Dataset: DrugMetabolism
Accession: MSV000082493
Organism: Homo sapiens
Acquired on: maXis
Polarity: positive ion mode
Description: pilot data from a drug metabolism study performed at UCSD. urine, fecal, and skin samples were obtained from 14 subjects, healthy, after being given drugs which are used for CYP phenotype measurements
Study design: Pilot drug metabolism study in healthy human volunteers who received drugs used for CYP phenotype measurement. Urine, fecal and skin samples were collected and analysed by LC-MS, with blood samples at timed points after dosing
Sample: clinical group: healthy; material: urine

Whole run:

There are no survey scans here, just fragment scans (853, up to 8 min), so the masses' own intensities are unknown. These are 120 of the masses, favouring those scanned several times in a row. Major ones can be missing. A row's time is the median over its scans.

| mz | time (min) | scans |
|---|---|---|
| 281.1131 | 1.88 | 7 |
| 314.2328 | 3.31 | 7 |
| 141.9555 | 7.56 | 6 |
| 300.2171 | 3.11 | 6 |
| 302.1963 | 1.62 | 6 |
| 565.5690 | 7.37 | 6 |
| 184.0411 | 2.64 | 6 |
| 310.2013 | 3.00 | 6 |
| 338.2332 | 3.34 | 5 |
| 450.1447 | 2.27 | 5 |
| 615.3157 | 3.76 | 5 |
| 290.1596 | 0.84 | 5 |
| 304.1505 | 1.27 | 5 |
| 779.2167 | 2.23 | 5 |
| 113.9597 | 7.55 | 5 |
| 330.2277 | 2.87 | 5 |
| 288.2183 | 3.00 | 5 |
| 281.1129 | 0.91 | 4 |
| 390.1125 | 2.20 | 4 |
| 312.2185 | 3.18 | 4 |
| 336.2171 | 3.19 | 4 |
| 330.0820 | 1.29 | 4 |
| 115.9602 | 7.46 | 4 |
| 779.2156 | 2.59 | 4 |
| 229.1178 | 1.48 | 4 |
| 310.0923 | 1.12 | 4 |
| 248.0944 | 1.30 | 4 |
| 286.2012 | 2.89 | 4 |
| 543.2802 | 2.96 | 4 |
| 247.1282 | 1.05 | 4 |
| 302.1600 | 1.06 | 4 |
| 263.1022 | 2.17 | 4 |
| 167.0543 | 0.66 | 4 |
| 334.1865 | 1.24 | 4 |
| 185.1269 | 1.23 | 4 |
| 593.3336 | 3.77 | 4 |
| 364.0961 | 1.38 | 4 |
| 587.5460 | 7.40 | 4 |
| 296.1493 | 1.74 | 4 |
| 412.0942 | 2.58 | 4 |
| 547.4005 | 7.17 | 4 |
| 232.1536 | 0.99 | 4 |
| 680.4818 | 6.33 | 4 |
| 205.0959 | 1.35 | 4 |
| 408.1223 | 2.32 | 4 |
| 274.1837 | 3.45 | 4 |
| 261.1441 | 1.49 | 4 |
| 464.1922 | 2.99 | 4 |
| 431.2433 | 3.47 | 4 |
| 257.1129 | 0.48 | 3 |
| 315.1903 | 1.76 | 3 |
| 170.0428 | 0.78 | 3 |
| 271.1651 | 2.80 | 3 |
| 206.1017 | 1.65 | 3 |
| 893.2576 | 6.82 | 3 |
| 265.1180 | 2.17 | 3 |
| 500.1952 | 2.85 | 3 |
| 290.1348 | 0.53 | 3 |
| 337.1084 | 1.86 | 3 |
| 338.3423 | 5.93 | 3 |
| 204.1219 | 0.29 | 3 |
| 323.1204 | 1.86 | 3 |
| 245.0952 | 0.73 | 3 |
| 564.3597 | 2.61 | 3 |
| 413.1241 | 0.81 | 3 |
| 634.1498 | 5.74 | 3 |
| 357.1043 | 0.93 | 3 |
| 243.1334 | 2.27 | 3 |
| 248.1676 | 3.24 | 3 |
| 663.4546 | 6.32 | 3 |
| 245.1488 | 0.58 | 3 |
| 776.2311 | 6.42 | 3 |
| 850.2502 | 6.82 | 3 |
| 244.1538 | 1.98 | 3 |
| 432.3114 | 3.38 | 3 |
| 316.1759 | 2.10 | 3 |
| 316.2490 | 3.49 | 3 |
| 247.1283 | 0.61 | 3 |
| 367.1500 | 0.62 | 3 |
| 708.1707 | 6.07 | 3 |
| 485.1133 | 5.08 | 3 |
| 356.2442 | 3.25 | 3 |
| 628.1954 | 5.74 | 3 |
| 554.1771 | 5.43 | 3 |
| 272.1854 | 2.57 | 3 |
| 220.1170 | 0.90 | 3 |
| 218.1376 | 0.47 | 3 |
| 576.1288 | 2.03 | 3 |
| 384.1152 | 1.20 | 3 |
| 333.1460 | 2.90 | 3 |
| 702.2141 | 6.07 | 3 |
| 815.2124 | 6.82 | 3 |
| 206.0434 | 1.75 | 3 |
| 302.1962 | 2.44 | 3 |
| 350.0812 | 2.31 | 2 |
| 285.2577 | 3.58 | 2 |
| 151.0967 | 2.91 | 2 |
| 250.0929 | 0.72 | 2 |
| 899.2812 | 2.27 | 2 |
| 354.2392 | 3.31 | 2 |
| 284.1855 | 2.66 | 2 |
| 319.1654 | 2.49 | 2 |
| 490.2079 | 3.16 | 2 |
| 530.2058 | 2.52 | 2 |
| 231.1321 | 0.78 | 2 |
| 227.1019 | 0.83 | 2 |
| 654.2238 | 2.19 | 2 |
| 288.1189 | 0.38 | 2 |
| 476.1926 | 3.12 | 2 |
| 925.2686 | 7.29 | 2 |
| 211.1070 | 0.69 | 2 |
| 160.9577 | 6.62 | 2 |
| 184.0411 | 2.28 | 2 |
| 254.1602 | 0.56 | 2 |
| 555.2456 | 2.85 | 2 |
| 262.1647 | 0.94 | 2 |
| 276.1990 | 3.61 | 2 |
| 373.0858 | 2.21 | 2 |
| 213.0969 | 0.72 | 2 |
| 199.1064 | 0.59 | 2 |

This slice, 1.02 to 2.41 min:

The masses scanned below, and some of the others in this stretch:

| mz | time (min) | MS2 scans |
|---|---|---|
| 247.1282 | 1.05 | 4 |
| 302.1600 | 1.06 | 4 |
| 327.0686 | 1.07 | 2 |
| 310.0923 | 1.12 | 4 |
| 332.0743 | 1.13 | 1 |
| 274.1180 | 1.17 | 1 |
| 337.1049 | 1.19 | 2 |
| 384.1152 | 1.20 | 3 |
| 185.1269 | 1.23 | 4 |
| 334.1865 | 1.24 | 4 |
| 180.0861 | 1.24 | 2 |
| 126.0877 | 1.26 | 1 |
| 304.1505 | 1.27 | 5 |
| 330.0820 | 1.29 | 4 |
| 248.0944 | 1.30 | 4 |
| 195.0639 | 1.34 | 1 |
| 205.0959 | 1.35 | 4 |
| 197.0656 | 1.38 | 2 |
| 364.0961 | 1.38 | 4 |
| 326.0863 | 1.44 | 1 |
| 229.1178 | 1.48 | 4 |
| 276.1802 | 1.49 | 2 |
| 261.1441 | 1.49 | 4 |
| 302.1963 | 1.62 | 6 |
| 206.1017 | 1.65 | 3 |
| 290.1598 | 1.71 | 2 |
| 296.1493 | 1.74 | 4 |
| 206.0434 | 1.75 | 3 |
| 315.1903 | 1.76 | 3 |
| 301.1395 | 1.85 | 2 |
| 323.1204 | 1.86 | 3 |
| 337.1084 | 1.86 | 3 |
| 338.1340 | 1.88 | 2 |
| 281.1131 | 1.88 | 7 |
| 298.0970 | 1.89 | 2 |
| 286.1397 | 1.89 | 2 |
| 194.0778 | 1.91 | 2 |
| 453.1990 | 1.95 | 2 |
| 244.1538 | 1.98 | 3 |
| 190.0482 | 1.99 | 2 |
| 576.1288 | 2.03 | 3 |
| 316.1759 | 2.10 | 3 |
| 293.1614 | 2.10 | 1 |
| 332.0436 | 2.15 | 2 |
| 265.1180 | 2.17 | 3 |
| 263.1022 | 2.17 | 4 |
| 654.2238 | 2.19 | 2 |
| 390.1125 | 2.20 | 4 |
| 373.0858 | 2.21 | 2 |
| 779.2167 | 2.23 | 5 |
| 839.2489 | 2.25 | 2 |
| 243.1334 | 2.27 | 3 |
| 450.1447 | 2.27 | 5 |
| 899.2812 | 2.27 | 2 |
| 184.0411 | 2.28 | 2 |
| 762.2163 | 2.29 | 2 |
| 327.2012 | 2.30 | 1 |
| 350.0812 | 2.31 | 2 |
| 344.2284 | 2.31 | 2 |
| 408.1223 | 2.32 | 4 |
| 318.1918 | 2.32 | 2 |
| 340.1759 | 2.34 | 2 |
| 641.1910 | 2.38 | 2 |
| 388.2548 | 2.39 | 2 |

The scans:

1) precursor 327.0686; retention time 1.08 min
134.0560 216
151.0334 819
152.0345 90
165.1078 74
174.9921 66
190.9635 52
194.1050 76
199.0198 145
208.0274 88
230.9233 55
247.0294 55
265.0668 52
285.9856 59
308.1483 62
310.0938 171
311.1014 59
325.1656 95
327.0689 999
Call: Composition C12H16NaO9+; not identified further. A better scan would help confirm this.

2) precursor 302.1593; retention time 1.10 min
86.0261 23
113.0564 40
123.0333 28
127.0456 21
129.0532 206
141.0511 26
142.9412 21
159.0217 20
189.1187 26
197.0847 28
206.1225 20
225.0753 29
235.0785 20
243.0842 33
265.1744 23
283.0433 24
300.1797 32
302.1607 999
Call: Ion formula probably C14H24NO6+. A better scan would help confirm this. Estimated probability 0.84.
Peak formulas, by exact mass:
  129.0532 = C6H9O3+
  225.0753 = C11H13O5+
  243.0842 = C11H15O6+
  302.1607 = precursor

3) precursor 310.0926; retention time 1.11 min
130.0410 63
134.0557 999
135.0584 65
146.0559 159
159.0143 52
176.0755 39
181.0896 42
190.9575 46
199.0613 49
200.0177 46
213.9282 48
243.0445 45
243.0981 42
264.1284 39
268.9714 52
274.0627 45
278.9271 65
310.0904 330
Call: Ion formula probably C14H16NO7+. Estimated probability 0.87.
Peak formulas, by exact mass:
  200.0177 = C7H6NO6+
  310.0904 = precursor

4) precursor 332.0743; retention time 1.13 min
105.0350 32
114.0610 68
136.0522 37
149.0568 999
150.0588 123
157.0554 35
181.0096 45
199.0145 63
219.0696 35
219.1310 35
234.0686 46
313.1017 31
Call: Ion formula probably C14H15NNaO7+. This ion alone may not settle the call. Estimated probability 0.85.
Peak formulas, by exact mass:
  149.0568 = C7H10NaO2+
  181.0096 = C6H6NaO5+

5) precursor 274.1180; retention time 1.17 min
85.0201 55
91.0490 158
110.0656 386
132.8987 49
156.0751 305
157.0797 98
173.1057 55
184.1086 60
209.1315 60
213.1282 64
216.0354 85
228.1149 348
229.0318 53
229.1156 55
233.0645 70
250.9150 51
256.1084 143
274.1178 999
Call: C14H16N3O3+; most likely C14H15N3O3 as [M+H]+. No structure assigned.

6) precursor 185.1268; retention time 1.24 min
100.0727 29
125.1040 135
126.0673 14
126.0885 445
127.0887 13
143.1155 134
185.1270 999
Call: Composition C9H17N2O2+; not identified further. A better scan would help confirm this.

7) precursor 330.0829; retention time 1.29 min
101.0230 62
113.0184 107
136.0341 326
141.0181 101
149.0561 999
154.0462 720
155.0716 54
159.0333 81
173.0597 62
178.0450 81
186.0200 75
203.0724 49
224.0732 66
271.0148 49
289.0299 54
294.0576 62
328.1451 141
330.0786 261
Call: Ion formula probably C13H16NO9+. A better scan would help confirm this. Some main peaks are unassigned, so the spectrum may be mixed.

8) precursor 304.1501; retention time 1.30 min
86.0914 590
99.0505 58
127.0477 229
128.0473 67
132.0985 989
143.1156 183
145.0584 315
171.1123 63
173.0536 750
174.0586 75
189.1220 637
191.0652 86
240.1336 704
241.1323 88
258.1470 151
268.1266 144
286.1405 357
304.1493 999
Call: C12H22N3O6+; most likely C12H21N3O6 as [M+H]+. No structure assigned. Estimated probability 0.97. Likely class: Polypeptides.
Peak formulas, by exact mass:
  128.0473 = C9H6N+
  143.1156 = C7H15N2O+
  145.0584 = C5H9N2O3+
  171.1123 = C8H15N2O2+
  173.0536 = C6H9N2O4+
  189.1220 = C8H17N2O3+
  191.0652 = C6H11N2O5+
  240.1336 = C11H18N3O3+
  268.1266 = C12H18N3O4+
  286.1405 = C12H20N3O5+
  304.1493 = precursor
Candidates for C12H21N3O6 [M+H]+, with the chance of each:
  Asp-Gly-Leu, CC(C)CC(NC(=O)CNC(=O)C(N)CC(=O)O)C(=O)O: 0.16
  Asp-Gly-Ile, CCC(C)C(NC(=O)CNC(=O)C(N)CC(=O)O)C(=O)O: 0.09
  other: 0.75

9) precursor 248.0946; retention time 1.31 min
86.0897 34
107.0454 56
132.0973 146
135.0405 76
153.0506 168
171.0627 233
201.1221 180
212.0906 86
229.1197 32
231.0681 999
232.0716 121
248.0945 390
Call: Ion formula probably C10H18NO4S+. A better scan would help confirm this. Estimated probability 0.83.
Peak formulas, by exact mass:
  171.0627 = C8H11O4+
  212.0906 = C10H14NO4+
  231.0681 = C10H15O4S+
  248.0945 = precursor

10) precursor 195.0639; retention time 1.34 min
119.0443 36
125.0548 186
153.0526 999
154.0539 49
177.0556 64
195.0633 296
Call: Tentatively Vanillin acetate, COc1cc(C=O)ccc1OC(C)=O or a related isomer (C10H10O4, [M+H]+). Estimated probability 0.69.
Peak formulas, by exact mass:
  153.0526 = C8H9O3+
  177.0556 = C10H9O3+
  195.0633 = precursor
Candidates for C10H10O4 [M+H]+, with the chance of each:
  Vanillin acetate, COc1cc(C=O)ccc1OC(C)=O: 0.19
  other: 0.81

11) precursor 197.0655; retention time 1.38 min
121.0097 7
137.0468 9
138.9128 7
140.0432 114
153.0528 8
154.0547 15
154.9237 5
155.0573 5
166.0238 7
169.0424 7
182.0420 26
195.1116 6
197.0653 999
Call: Tentatively 1,7-dimethyluric acid, Cn1c(=O)[nH]c2[nH]c(=O)n(C)c2c1=O or a related isomer (C7H8N4O3, [M+H]+). Estimated probability 0.55. Likely class: Imidazopyrimidines.
Peak formulas, by exact mass:
  140.0432 = C5H6N3O2+
  166.0238 = C6H4N3O3+
  197.0653 = precursor
Candidates for C7H8N4O3 [M+H]+, with the chance of each:
  1,7-dimethyluric acid, Cn1c(=O)[nH]c2[nH]c(=O)n(C)c2c1=O: 0.33
  1,9-dimethyluric acid, Cn1c(=O)[nH]c2c([nH]c(=O)n2C)c1=O: 0.07
  other: 0.60

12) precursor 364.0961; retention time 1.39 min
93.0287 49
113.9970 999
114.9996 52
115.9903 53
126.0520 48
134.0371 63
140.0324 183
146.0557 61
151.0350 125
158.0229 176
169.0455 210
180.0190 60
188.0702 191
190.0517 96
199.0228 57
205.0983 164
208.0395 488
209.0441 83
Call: Tentatively cefadroxil, CC1=C(C(=O)O)N2C(=O)C(NC(=O)C(N)c3ccc(O)cc3)C2SC1 or a related isomer (C16H17N3O5S, [M+H]+). Estimated probability 0.63. Likely class: Lactams.
Peak formulas, by exact mass:
  134.0371 = C3H8N3OS+
  140.0324 = C6H6NO3+
  146.0557 = C4H8N3O3+
  151.0350 = C3H7N2O5+
  188.0702 = C11H10NO2+
  190.0517 = C7H12NO3S+
  205.0983 = C11H13N2O2+

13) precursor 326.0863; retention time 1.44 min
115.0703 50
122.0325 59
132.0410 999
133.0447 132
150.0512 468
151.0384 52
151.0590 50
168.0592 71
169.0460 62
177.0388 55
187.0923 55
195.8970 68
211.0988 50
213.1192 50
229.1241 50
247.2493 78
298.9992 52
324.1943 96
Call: Ion formula probably C14H16NO8+. Estimated probability 0.64.
Peak formulas, by exact mass:
  151.0384 = C8H7O3+
  151.0590 = C5H11O5+
  177.0388 = C6H9O6+

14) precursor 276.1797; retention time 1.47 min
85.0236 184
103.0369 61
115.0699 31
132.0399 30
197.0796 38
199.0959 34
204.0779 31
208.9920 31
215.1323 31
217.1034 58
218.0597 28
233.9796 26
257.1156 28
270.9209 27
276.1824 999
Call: Composition C13H26NO5+; not identified further. A better scan would help confirm this.

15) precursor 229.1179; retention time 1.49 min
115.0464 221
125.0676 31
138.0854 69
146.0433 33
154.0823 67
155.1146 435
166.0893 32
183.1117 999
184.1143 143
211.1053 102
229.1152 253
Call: C10H17N2O4+; most likely C10H16N2O4 as [M+H]+. No structure assigned. A better scan would help confirm this. Estimated probability 0.78.
Peak formulas, by exact mass:
  183.1117 = C9H15N2O2+
  211.1053 = C10H15N2O3+
  229.1152 = precursor

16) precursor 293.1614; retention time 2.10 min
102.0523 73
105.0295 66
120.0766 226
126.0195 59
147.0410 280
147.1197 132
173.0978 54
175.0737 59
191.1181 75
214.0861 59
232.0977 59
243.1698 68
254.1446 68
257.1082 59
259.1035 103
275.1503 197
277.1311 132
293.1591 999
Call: Neutral losses: H2O to 275.1503. Candidate ion formulas, none certain: C14H21N4O3+ 0.75. If right, neutral C14H20N4O3, [M+H]+. Assuming C14H21N4O3+: fragment formulas: 277.1311 C13H17N4O3+, 275.1503 C14H19N4O2+, 232.0977 C13H14NO3+, 214.0861 C13H12NO2+, 191.1181 C11H15N2O+, 175.0737 C11H11O2+, 126.0195 C5H4NO3+, 120.0766 C3H10N3O2+, 105.0295 C2H5N2O3+. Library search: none.

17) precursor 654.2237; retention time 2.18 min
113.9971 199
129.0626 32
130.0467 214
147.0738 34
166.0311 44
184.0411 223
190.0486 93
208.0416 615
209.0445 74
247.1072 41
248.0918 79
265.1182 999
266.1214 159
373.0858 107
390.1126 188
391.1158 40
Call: Ion formula probably C26H40NO18+. This ion alone may not settle the call.

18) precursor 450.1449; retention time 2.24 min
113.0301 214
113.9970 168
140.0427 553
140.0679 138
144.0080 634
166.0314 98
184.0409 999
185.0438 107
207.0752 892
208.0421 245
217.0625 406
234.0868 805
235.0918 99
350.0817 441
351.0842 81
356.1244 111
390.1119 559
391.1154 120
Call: Formula: undetermined. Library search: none.

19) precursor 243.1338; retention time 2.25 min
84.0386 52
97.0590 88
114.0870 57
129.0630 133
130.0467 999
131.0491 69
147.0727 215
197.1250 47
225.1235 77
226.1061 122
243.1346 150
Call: C11H19N2O4+; most likely C11H18N2O4 as [M+H]+. No structure assigned. Some main peaks are unassigned, so the spectrum may be mixed.

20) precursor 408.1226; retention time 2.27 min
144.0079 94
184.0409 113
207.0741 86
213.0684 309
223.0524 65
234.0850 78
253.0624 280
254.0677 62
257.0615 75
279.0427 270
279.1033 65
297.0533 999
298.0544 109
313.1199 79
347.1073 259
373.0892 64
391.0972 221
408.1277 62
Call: Neutral losses: NH3 to 391.0972. Candidate ion formulas, none certain: C18H22N3O6S+ 0.85. If right, neutral C18H21N3O6S, [M+H]+. Assuming C18H22N3O6S+: assigned product ions: 391.0972 C18H19N2O6S+, 347.1073 C17H19N2O4S+, 297.0533 C12H13N2O5S+, 279.1033 C15H19O3S+, 279.0427 C12H11N2O4S+, 257.0615 C15H13O2S+, 253.0624 C11H13N2O3S+, 234.0850 C11H12N3O3+, 207.0741 C10H11N2O3+, 184.0409 C8H10NO2S+. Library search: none.

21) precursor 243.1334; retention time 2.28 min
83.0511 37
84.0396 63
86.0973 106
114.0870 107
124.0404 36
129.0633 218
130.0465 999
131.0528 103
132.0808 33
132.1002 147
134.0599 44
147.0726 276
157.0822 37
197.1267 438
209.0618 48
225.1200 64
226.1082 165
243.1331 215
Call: C11H19N2O4+; most likely C11H18N2O4 as [M+H]+. No structure assigned. Some main peaks are unassigned, so the spectrum may be mixed.

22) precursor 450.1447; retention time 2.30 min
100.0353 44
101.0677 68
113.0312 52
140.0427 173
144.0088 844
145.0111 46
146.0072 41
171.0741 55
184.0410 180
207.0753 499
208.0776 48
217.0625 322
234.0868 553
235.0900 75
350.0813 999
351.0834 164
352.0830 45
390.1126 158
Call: Formula: undetermined. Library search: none.

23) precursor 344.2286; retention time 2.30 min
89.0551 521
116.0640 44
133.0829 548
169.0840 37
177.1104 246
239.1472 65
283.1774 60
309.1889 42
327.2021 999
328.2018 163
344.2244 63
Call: Tentatively heptaethylene glycol, OCCOCCOCCOCCOCCOCCOCCO or a related isomer (C14H30O8, [M+NH4]+). This ion alone may not settle the call. Estimated probability 0.56.
Peak formulas, by exact mass:
  177.1104 = C8H17O4+
  239.1472 = C10H23O6+
  309.1889 = C14H29O7+
  327.2021 = C14H31O8+
  344.2244 = precursor

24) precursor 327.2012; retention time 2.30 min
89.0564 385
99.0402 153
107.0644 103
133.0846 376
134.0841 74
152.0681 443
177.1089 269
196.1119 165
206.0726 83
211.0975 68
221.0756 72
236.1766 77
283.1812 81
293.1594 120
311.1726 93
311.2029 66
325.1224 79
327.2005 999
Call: Appears at about the same time as scan 23, and the two masses fit one molecule, C14H30O8, as [M+NH4]+ there and [M+H]+ here. Tentatively heptaethylene glycol, OCCOCCOCCOCCOCCOCCOCCO (C14H30O8, [M+H]+).

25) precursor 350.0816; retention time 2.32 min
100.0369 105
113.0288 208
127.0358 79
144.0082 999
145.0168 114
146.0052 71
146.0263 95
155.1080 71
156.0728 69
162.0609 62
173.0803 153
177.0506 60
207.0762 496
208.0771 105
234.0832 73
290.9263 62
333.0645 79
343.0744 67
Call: Ion formula probably C14H17NNaO8+. This ion alone may not settle the call. Estimated probability 0.61.
Peak formulas, by exact mass:
  100.0369 = C2H7NNaO2+
  127.0358 = C4H8NaO3+
  146.0052 = C2H5NNaO5+
  173.0803 = C8H13O4+
  177.0506 = C8H10NaO3+
  207.0762 = C13H12NaO+

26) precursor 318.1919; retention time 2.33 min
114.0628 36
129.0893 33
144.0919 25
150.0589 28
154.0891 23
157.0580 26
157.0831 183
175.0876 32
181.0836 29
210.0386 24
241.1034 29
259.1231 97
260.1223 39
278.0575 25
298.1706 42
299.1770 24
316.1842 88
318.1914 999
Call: Ion formula probably C15H28NO6+. A better scan would help confirm this.

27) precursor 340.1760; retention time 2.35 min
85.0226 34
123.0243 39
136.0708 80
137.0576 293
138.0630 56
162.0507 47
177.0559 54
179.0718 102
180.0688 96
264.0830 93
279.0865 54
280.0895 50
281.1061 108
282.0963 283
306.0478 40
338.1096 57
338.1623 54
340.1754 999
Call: C17H26NO6+; most likely C17H25NO6 as [M+H]+. No structure assigned. A better scan would help confirm this. Estimated probability 0.72.
Peak formulas, by exact mass:
  137.0576 = C8H9O2+
  282.0963 = C13H16NO6+
  340.1754 = precursor

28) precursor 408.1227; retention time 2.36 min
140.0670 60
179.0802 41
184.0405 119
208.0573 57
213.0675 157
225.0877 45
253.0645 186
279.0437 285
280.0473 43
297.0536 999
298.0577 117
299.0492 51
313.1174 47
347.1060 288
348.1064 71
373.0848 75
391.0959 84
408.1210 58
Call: Ion formula probably C18H22N3O6S+. This ion alone may not settle the call. Estimated probability 0.64.
Peak formulas, by exact mass:
  179.0802 = C9H11N2O2+
  184.0405 = C8H10NO2S+
  299.0492 = C15H11N2O3S+
  347.1060 = C17H19N2O4S+
  373.0848 = C18H17N2O5S+
  391.0959 = C18H19N2O6S+
  408.1210 = precursor

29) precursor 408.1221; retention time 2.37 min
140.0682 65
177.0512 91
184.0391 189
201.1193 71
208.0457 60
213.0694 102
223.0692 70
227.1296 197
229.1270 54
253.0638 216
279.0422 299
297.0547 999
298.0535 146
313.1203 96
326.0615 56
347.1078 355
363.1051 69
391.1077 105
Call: Ion formula probably C18H22N3O6S+. This ion alone may not settle the call. Estimated probability 0.70.
Peak formulas, by exact mass:
  177.0512 = C5H9N2O5+
  223.0692 = C10H11N2O4+
  253.0638 = C11H13N2O3S+
  279.0422 = C12H11N2O4S+
  298.0535 = C16H12NO3S+
  347.1078 = C17H19N2O4S+

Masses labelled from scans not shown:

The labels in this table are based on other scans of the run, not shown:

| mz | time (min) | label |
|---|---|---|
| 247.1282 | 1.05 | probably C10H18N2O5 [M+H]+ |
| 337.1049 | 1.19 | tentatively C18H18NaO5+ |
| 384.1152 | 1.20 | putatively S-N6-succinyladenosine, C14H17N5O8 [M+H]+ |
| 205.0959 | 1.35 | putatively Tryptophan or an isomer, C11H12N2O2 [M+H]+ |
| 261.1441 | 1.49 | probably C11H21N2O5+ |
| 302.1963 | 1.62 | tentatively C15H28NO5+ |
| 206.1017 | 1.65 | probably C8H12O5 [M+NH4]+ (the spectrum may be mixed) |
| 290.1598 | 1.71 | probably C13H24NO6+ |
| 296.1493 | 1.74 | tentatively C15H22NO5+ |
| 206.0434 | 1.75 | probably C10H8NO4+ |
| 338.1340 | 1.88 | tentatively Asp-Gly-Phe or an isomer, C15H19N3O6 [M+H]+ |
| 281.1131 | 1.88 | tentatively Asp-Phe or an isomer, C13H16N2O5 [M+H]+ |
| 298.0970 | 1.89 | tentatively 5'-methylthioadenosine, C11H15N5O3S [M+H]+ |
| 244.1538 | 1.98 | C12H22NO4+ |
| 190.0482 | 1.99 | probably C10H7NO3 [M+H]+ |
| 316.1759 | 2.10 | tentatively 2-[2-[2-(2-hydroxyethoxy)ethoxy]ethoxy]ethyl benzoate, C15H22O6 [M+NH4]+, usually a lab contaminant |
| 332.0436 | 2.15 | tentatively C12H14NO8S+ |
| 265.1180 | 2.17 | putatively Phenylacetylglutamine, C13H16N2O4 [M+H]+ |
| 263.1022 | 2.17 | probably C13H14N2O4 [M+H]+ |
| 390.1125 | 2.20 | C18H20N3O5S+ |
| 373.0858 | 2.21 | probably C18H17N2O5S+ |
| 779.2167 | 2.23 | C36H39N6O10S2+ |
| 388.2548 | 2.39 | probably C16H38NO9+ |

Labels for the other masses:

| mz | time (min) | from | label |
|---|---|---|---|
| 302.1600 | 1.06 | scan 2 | tentatively C14H24NO6+ |
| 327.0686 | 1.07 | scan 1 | probably C12H16NaO9+ |
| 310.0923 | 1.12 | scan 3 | tentatively C14H16NO7+ |
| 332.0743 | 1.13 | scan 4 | tentatively C14H15NNaO7+ |
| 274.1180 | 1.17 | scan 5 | probably C14H15N3O3 [M+H]+ |
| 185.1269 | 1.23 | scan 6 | probably C9H17N2O2+ |
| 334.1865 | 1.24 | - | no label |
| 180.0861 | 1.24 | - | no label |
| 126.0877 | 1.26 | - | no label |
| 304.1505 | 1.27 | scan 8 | probably C12H21N3O6 [M+H]+ |
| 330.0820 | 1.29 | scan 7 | tentatively C13H16NO9+ (the spectrum may be mixed) |
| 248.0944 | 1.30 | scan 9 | tentatively C10H18NO4S+ |
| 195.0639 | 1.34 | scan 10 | tentatively Vanillin acetate or an isomer, C10H10O4 [M+H]+ |
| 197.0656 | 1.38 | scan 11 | tentatively 1,7-dimethyluric acid or an isomer, C7H8N4O3 [M+H]+ |
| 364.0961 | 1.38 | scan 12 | tentatively cefadroxil or an isomer, C16H17N3O5S [M+H]+ |
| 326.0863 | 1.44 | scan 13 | tentatively C14H16NO8+ |
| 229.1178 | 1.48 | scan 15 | probably C10H16N2O4 [M+H]+ |
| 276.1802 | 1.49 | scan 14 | probably C13H26NO5+ |
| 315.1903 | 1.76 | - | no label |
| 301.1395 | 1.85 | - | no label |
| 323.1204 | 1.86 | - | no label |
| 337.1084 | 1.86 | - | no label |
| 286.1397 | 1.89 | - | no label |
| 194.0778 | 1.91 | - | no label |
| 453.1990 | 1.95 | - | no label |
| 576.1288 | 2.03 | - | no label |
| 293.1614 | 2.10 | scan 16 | no label |
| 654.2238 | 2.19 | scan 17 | tentatively C26H40NO18+ |
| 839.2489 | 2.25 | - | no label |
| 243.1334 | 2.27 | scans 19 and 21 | probably C11H18N2O4 [M+H]+ (the spectrum may be mixed) |
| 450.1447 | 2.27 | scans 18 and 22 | no label |
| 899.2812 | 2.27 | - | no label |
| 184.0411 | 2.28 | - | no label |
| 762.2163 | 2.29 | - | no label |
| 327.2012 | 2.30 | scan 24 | tentatively heptaethylene glycol, C14H30O8 [M+H]+, usually a lab contaminant |
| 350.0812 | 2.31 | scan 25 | tentatively C14H17NNaO8+ |
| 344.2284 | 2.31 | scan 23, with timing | probably [M+NH4]+ of the molecule that gives 327.2012 (tentatively heptaethylene glycol), usually a lab contaminant |
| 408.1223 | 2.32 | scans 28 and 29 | tentatively C18H22N3O6S+ |
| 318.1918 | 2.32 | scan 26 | tentatively C15H28NO6+ |
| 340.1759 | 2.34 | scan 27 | probably C17H25NO6 [M+H]+ |
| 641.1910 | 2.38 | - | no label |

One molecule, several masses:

- At 2.30 min, 2 masses probably come from one molecule, tentatively heptaethylene glycol (C14H30O8), usually a lab contaminant: 327.2012 [M+H]+ and 344.2284 [M+NH4]+.